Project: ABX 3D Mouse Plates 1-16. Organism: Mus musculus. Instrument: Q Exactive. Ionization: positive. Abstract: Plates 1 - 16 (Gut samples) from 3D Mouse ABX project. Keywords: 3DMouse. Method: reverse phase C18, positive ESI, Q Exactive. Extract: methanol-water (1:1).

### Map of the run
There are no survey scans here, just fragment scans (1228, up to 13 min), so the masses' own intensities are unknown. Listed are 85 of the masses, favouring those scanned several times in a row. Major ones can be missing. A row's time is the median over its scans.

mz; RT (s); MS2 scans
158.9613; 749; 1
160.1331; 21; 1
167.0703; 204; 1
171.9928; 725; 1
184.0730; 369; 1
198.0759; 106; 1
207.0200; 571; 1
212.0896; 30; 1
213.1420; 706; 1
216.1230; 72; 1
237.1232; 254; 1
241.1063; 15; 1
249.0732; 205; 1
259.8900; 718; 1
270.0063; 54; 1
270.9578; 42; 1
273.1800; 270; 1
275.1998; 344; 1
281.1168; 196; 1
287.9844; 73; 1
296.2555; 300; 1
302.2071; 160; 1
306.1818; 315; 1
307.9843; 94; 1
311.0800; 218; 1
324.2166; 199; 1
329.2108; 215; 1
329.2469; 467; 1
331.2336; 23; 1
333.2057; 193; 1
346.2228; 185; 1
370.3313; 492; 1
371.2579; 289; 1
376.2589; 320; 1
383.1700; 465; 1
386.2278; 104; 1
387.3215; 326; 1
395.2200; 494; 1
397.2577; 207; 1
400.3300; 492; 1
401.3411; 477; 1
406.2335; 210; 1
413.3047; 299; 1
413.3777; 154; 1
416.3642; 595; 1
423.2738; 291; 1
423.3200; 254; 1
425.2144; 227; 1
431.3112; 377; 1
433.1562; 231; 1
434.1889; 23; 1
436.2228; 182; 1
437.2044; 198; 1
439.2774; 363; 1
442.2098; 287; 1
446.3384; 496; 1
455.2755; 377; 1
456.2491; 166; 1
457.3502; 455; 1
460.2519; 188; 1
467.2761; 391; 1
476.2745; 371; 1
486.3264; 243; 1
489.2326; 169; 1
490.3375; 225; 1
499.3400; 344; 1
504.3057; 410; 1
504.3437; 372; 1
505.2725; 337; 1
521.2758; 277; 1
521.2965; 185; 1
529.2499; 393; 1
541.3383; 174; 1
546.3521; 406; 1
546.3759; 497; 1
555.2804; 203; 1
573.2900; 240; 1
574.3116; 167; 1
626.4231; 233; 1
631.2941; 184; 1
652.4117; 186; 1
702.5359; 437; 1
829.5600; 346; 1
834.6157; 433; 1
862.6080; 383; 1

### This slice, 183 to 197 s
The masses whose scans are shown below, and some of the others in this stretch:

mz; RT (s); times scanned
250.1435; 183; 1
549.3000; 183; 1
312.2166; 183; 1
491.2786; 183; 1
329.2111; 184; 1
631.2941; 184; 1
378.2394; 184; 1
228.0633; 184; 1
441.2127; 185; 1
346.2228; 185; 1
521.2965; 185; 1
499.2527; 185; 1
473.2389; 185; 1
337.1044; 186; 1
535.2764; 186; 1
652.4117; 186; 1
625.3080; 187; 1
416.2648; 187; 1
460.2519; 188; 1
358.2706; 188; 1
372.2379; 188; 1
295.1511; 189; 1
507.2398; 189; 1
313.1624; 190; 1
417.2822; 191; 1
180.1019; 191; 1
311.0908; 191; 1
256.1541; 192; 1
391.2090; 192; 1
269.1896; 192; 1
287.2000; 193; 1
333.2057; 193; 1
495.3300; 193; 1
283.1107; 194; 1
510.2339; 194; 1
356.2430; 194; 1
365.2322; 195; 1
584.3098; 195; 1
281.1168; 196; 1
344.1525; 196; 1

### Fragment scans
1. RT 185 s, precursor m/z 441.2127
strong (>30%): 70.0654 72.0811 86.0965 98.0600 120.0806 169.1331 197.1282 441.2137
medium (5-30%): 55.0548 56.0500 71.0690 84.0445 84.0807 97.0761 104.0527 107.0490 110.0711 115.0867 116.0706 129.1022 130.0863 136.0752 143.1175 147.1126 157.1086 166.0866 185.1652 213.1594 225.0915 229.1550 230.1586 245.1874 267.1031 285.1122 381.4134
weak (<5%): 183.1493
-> Likely formula C23H28N4O5 ([M+H]+, ion C23H29N4O5+). A better scan would help confirm this. Confidence 0.71.
Peaks: 55.0548 C4H7+ | 56.0500 C3H6N+ | 70.0654 C4H8N+ | 72.0811 C4H10N+ | 84.0445 C4H6NO+ | 84.0807 C5H10N+ | 86.0965 C5H12N+ | 97.0761 C5H9N2+ | 98.0600 C5H8NO+ | 107.0490 C7H7O+ | 110.0711 C5H8N3+ | 115.0867 C5H11N2O+ | 116.0706 C5H10NO2+ | 120.0806 C8H10N+ | 129.1022 C6H13N2O+ | 130.0863 C6H12NO2+ | 136.0752 C8H10NO+ | 143.1175 C7H15N2O+ | 147.1126 C6H15N2O2+ | 157.1086 C6H13N4O+ | 166.0866 C9H12NO2+ | 169.1331 C9H17N2O+ | 183.1493 C10H19N2O+ | 185.1652 C10H21N2O+ | 197.1282 C10H17N2O2+ | 213.1594 C11H21N2O2+ | 225.0915 C15H13O2+ | 229.1550 C11H21N2O3+ | 267.1031 C17H15O3+ | 285.1122 C17H17O4+ | 441.2137 C23H29N4O5+ (precursor)

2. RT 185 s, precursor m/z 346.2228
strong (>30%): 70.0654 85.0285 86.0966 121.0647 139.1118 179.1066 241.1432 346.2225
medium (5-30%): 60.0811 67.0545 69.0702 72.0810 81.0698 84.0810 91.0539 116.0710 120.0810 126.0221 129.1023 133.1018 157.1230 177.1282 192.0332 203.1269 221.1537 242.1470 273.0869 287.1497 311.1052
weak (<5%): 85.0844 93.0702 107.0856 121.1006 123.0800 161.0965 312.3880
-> Lipid: CAR 10:1;O2 (C17H31NO6, [M+H]+). The places of the oxygens and of any double bond are not determined.
Peaks: 60.0811 C3H10N+ | 67.0545 C5H7+ | 69.0702 C5H9+ | 70.0654 C4H8N+ | 72.0810 C4H10N+ | 81.0698 C6H9+ | 84.0810 C5H10N+ | 85.0285 C4H5O2+ | 86.0966 C5H12N+ | 91.0539 C7H7+ | 93.0702 C7H9+ | 107.0856 C8H11+ | 116.0710 C5H10NO2+ | 120.0810 C8H10N+ | 121.0647 C8H9O+ | 121.1006 C9H13+ | 123.0800 C8H11O+ | 133.1018 C10H13+ | 139.1118 C9H15O+ | 157.1230 C9H17O2+ | 161.0965 C11H13O+ | 177.1282 C12H17O+ | 179.1066 C11H15O2+ | 203.1269 C10H19O4+ | 221.1537 C14H21O2+ | 241.1432 C13H21O4+ | 287.1497 C14H23O6+ | 346.2225 C17H32NO6+ (precursor)

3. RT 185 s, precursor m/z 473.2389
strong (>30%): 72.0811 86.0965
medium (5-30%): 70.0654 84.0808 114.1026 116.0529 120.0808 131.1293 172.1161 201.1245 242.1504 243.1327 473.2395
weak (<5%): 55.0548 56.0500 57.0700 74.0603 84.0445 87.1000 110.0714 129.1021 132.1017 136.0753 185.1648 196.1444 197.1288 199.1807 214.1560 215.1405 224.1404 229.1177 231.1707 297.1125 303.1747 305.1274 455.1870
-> Tentative composition C24H33N4O6+. This ion alone may not settle the call. Confidence 0.62.
Peaks: 70.0654 C4H8N+ | 72.0811 C4H10N+ | 84.0445 C4H6NO+ | 84.0808 C5H10N+ | 86.0965 C5H12N+ | 114.1026 C5H12N3+ | 120.0808 C8H10N+ | 131.1293 C5H15N4+ | 197.1288 C10H17N2O2+ | 199.1807 C11H23N2O+ | 201.1245 C9H17N2O3+ | 224.1404 C11H18N3O2+ | 242.1504 C11H20N3O3+ | 473.2395 C24H33N4O6+ (precursor)

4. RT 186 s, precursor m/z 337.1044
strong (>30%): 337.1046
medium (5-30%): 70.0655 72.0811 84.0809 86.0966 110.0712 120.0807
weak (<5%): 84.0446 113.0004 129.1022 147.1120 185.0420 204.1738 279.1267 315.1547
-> Candidate ion formulas, none certain: C16H13N6O3+, score 0.26. By mass alone: 120.0807 C8H10N+, 110.0712 C5H8N3+, 86.0966 C5H12N+, 84.0809 C5H10N+, 84.0446 C4H6NO+, 72.0811 C4H10N+, 70.0655 C4H8N+. Commonly read as 120.0807 (phenylalanine immonium), 110.0712 (histidine immonium), 86.0966 (leucine or isoleucine immonium), though other structures fit.

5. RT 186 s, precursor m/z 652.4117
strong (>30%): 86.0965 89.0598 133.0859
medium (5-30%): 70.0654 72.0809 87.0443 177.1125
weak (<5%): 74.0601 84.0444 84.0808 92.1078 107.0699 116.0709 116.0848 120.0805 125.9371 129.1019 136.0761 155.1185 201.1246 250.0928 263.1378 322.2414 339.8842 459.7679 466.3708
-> Tentative composition C28H62NO15+. Confidence 0.90. Likely class: Organooxygen compounds.
Peaks: 87.0443 C4H7O2+ | 89.0598 C4H9O2+ | 133.0859 C6H13O3+ | 177.1125 C8H17O4+ | 250.0928 C9H16NO7+

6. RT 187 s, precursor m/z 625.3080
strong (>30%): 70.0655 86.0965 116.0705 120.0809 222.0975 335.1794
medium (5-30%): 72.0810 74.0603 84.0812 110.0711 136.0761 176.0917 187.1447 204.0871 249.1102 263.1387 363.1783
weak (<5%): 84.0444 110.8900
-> Tentative composition C29H45N4O11+. Confidence 0.68.
Peaks: 70.0655 C4H8N+ | 72.0810 C4H10N+ | 74.0603 C3H8NO+ | 84.0444 C4H6NO+ | 84.0812 C5H10N+ | 86.0965 C5H12N+ | 110.0711 C5H8N3+ | 116.0705 C5H10NO2+ | 120.0809 C8H10N+ | 136.0761 C8H10NO+ | 176.0917 C7H14NO4+ | 187.1447 C9H19N2O2+ | 204.0871 C8H14NO5+ | 222.0975 C8H16NO6+ | 263.1387 C14H19N2O3+ | 335.1794 C26H23+

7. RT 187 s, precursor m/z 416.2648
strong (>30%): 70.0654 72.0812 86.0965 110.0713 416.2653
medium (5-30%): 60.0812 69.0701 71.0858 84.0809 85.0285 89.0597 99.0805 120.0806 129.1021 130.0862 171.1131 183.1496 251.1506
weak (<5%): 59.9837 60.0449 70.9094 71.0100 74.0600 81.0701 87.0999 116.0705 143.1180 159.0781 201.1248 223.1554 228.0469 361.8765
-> A weak lead: CAR 14:2;O3, C21H37NO7, [M+H]+. A better scan would help confirm this. Confidence 0.54.
Peaks: 60.0812 C3H10N+ | 69.0701 C5H9+ | 70.0654 C4H8N+ | 71.0858 C5H11+ | 72.0812 C4H10N+ | 84.0809 C5H10N+ | 85.0285 C4H5O2+ | 86.0965 C5H12N+ | 89.0597 C4H9O2+ | 99.0805 C6H11O+ | 116.0705 C5H10NO2+ | 120.0806 C8H10N+ | 130.0862 C6H12NO2+ | 416.2653 C21H38NO7+ (precursor)

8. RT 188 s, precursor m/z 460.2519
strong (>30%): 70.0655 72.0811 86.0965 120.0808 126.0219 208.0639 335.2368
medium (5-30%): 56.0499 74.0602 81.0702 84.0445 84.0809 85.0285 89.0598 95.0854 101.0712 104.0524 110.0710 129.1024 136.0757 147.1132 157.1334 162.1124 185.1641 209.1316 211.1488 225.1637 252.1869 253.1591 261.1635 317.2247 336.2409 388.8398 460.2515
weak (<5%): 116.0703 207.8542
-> By mass alone: 147.1132 C6H15N2O2+, 129.1024 C6H13N2O+, 120.0808 C8H10N+, 110.0710 C5H8N3+, 101.0712 C4H9N2O+, 95.0854 C7H11+, 89.0598 C4H9O2+, 86.0965 C5H12N+, 85.0285 C4H5O2+, 84.0809 C5H10N+, 84.0445 C4H6NO+, 81.0702 C6H9+, 74.0602 C3H8NO+, 72.0811 C4H10N+, 70.0655 C4H8N+, 56.0499 C3H6N+. Commonly read as 120.0808 (phenylalanine immonium), 86.0965 (leucine or isoleucine immonium), 70.0655 (proline immonium), though other structures fit.

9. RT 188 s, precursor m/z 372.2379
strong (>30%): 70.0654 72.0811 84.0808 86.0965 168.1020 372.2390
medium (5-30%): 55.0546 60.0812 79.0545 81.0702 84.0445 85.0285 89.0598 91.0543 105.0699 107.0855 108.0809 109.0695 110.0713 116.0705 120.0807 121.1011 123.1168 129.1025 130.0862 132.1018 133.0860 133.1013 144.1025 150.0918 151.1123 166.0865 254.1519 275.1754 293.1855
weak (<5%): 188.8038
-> Candidate ion formulas, none certain: C19H34NO6+, score 0.77. Assuming C19H34NO6+: assigned product ions: 168.1020 C9H14NO2+, 166.0865 C9H12NO2+, 151.1123 C10H15O+, 150.0918 C9H12NO+, 133.1013 C10H13+, 133.0860 C6H13O3+, 123.1168 C9H15+, 121.1011 C9H13+, 107.0855 C8H11+, 105.0699 C8H9+, 91.0543 C7H7+, 89.0598 C4H9O2+, 85.0285 C4H5O2+, 81.0702 C6H9+, 79.0545 C6H7+, 55.0546 C4H7+.

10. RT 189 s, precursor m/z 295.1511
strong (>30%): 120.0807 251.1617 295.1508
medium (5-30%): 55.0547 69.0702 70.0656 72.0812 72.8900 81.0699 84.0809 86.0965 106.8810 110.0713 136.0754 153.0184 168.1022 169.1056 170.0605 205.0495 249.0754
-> Candidate ion formulas, none certain: C12H19N6O3+, score 0.24. Neutral losses: CO2 to 251.1617. By mass alone: 120.0807 C8H10N+, 110.0713 C5H8N3+, 86.0965 C5H12N+, 84.0809 C5H10N+, 81.0699 C6H9+, 72.0812 C4H10N+, 70.0656 C4H8N+, 69.0702 C5H9+, 55.0547 C4H7+. Commonly read as 120.0807 (phenylalanine immonium), 86.0965 (leucine or isoleucine immonium), 84.0809 (lysine or pipecolate immonium), though other structures fit.

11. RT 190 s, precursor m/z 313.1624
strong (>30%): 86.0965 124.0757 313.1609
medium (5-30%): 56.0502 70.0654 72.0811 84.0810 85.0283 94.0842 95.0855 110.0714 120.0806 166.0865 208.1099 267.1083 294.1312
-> By mass alone: 124.0757 C7H10NO+, 120.0806 C8H10N+, 95.0855 C7H11+, 86.0965 C5H12N+, 85.0283 C4H5O2+, 84.0810 C5H10N+, 72.0811 C4H10N+, 70.0654 C4H8N+, 56.0502 C3H6N+. Commonly read as 120.0806 (phenylalanine immonium), 86.0965 (leucine or isoleucine immonium), 84.0810 (lysine or pipecolate immonium), though other structures fit.

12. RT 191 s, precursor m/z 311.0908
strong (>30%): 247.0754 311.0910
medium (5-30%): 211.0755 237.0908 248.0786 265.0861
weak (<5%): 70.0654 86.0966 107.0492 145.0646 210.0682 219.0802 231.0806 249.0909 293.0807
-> Likely formula C18H14O5 ([M+H]+, ion C18H15O5+). Confidence 0.97.
Peaks: 107.0492 C7H7O+ | 211.0755 C14H11O2+ | 219.0802 C16H11O+ | 231.0806 C17H11O+ | 237.0908 C16H13O2+ | 247.0754 C17H11O2+ | 265.0861 C17H13O3+ | 311.0910 C18H15O5+ (precursor)

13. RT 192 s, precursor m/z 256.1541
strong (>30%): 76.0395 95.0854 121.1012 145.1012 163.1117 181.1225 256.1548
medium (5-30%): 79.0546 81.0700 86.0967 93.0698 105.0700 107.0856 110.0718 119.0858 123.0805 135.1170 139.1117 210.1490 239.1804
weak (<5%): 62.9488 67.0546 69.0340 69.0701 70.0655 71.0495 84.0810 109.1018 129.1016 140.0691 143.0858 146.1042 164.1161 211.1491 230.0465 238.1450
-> Composition C13H22NO4+; not identified further. Confidence 1.00.
Peaks: 69.0340 C4H5O+ | 69.0701 C5H9+ | 71.0495 C4H7O+ | 76.0395 C2H6NO2+ | 79.0546 C6H7+ | 81.0700 C6H9+ | 86.0967 C5H12N+ | 93.0698 C7H9+ | 95.0854 C7H11+ | 105.0700 C8H9+ | 107.0856 C8H11+ | 119.0858 C9H11+ | 121.1012 C9H13+ | 123.0805 C8H11O+ | 135.1170 C10H15+ | 139.1117 C9H15O+ | 143.0858 C11H11+ | 145.1012 C11H13+ | 163.1117 C11H15O+ | 181.1225 C11H17O2+ | 210.1490 C12H20NO2+ | 238.1450 C13H20NO3+ | 256.1548 C13H22NO4+ (precursor)

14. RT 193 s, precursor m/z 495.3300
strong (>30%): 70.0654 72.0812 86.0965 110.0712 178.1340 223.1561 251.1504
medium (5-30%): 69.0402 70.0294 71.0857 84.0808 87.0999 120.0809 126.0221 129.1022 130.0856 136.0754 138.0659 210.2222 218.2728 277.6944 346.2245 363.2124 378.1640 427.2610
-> Likely formula C24H42N6O5 ([M+H]+, ion C24H43N6O5+). Confidence 0.84.
Peaks: 70.0294 C3H4NO+ | 70.0654 C4H8N+ | 71.0857 C5H11+ | 72.0812 C4H10N+ | 84.0808 C5H10N+ | 86.0965 C5H12N+ | 110.0712 C5H8N3+ | 120.0809 C8H10N+ | 129.1022 C6H13N2O+ | 130.0856 C6H12NO2+ | 136.0754 C8H10NO+ | 138.0659 C6H8N3O+ | 178.1340 C10H16N3+ | 210.2222 C14H28N+ | 223.1561 C11H19N4O+ | 251.1504 C12H19N4O2+ | 346.2245 C18H28N5O2+ | 363.2124 C17H27N6O3+

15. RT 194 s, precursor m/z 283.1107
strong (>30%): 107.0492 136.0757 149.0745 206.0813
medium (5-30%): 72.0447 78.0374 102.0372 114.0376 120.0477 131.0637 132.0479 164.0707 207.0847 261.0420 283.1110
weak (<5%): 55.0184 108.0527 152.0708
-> Likely formula C13H18N2O3S ([M+H]+, ion C13H19N2O3S+). Confidence 1.00.
Peaks: 72.0447 C3H6NO+ | 78.0374 C2H8NS+ | 102.0372 C4H8NS+ | 107.0492 C7H7O+ | 114.0376 C5H8NS+ | 120.0477 C4H10NOS+ | 131.0637 C5H11N2S+ | 132.0479 C5H10NOS+ | 136.0757 C8H10NO+ | 149.0745 C5H13N2OS+ | 152.0708 C8H10NO2+ | 164.0707 C9H10NO2+ | 206.0813 C11H12NO3+ | 283.1110 C13H19N2O3S+ (precursor)
Candidates for C13H18N2O3S [M+H]+, with the chance of each: 0.12 O=C(CCN=C(O)Cc1ccc(O)cc1)NCCS (in silico) | 0.88 something else

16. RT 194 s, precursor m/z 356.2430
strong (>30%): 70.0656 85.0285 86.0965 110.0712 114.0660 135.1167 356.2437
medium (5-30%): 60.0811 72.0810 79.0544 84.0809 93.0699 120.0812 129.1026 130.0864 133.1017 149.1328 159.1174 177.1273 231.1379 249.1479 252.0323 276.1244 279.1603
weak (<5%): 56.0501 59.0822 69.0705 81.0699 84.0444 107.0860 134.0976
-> Fragments are those of a acylcarnitine. Mass fits CAR 12:2;O, C19H33NO5, as [M+H]+. The places of the oxygens and of any double bond are not determined.
Peaks: 56.0501 C3H6N+ | 60.0811 C3H10N+ | 69.0705 C5H9+ | 70.0656 C4H8N+ | 72.0810 C4H10N+ | 79.0544 C6H7+ | 81.0699 C6H9+ | 84.0444 C4H6NO+ | 84.0809 C5H10N+ | 85.0285 C4H5O2+ | 86.0965 C5H12N+ | 93.0699 C7H9+ | 107.0860 C8H11+ | 120.0812 C8H10N+ | 130.0864 C6H12NO2+ | 133.1017 C10H13+ | 135.1167 C10H15+ | 149.1328 C11H17+ | 159.1174 C12H15+ | 177.1273 C12H17O+ | 279.1603 C16H23O4+ | 356.2437 C19H34NO5+ (precursor)

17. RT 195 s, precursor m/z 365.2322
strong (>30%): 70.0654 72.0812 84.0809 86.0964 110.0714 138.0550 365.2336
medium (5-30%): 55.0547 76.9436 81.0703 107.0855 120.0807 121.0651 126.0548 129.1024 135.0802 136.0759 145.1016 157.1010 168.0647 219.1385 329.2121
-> By mass alone: 157.1010 C12H13+, 145.1016 C11H13+, 136.0759 C8H10NO+, 129.1024 C6H13N2O+, 121.0651 C8H9O+, 120.0807 C8H10N+, 107.0855 C8H11+, 86.0964 C5H12N+, 84.0809 C5H10N+, 81.0703 C6H9+, 72.0812 C4H10N+, 70.0654 C4H8N+, 55.0547 C4H7+. Commonly read as 120.0807 (phenylalanine immonium), 86.0964 (leucine or isoleucine immonium), 84.0809 (lysine or pipecolate immonium), though other structures fit.

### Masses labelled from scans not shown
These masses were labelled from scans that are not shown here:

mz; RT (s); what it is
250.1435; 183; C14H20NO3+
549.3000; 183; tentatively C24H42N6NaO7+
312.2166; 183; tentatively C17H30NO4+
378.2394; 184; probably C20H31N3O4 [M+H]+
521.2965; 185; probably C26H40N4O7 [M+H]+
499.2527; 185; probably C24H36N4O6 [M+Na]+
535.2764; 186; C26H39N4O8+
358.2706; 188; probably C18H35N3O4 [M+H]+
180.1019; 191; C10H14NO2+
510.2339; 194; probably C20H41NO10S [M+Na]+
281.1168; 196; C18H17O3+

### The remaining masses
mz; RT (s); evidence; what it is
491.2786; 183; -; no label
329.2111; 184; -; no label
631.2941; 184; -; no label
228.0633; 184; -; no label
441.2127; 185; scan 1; probably C23H28N4O5 [M+H]+
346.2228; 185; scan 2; CAR 10:1;O2, C17H31NO6 [M+H]+
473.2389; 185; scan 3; tentatively C24H33N4O6+
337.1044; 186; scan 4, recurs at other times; no label (perhaps background, or a peak's tail)
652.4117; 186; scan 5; tentatively C28H62NO15+
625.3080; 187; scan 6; tentatively C29H45N4O11+
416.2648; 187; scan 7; tentatively CAR 14:2;O3, C21H37NO7 [M+H]+
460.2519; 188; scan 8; no label
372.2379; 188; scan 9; no label
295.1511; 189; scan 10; no label
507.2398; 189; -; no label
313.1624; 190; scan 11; no label
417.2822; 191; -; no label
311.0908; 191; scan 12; probably C18H14O5 [M+H]+
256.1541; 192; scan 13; C13H22NO4+
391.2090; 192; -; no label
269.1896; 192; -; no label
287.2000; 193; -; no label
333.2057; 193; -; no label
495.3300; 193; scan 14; probably C24H42N6O5 [M+H]+
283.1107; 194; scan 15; probably C13H18N2O3S [M+H]+
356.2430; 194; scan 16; CAR 12:2;O, C19H33NO5 [M+H]+
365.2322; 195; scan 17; no label
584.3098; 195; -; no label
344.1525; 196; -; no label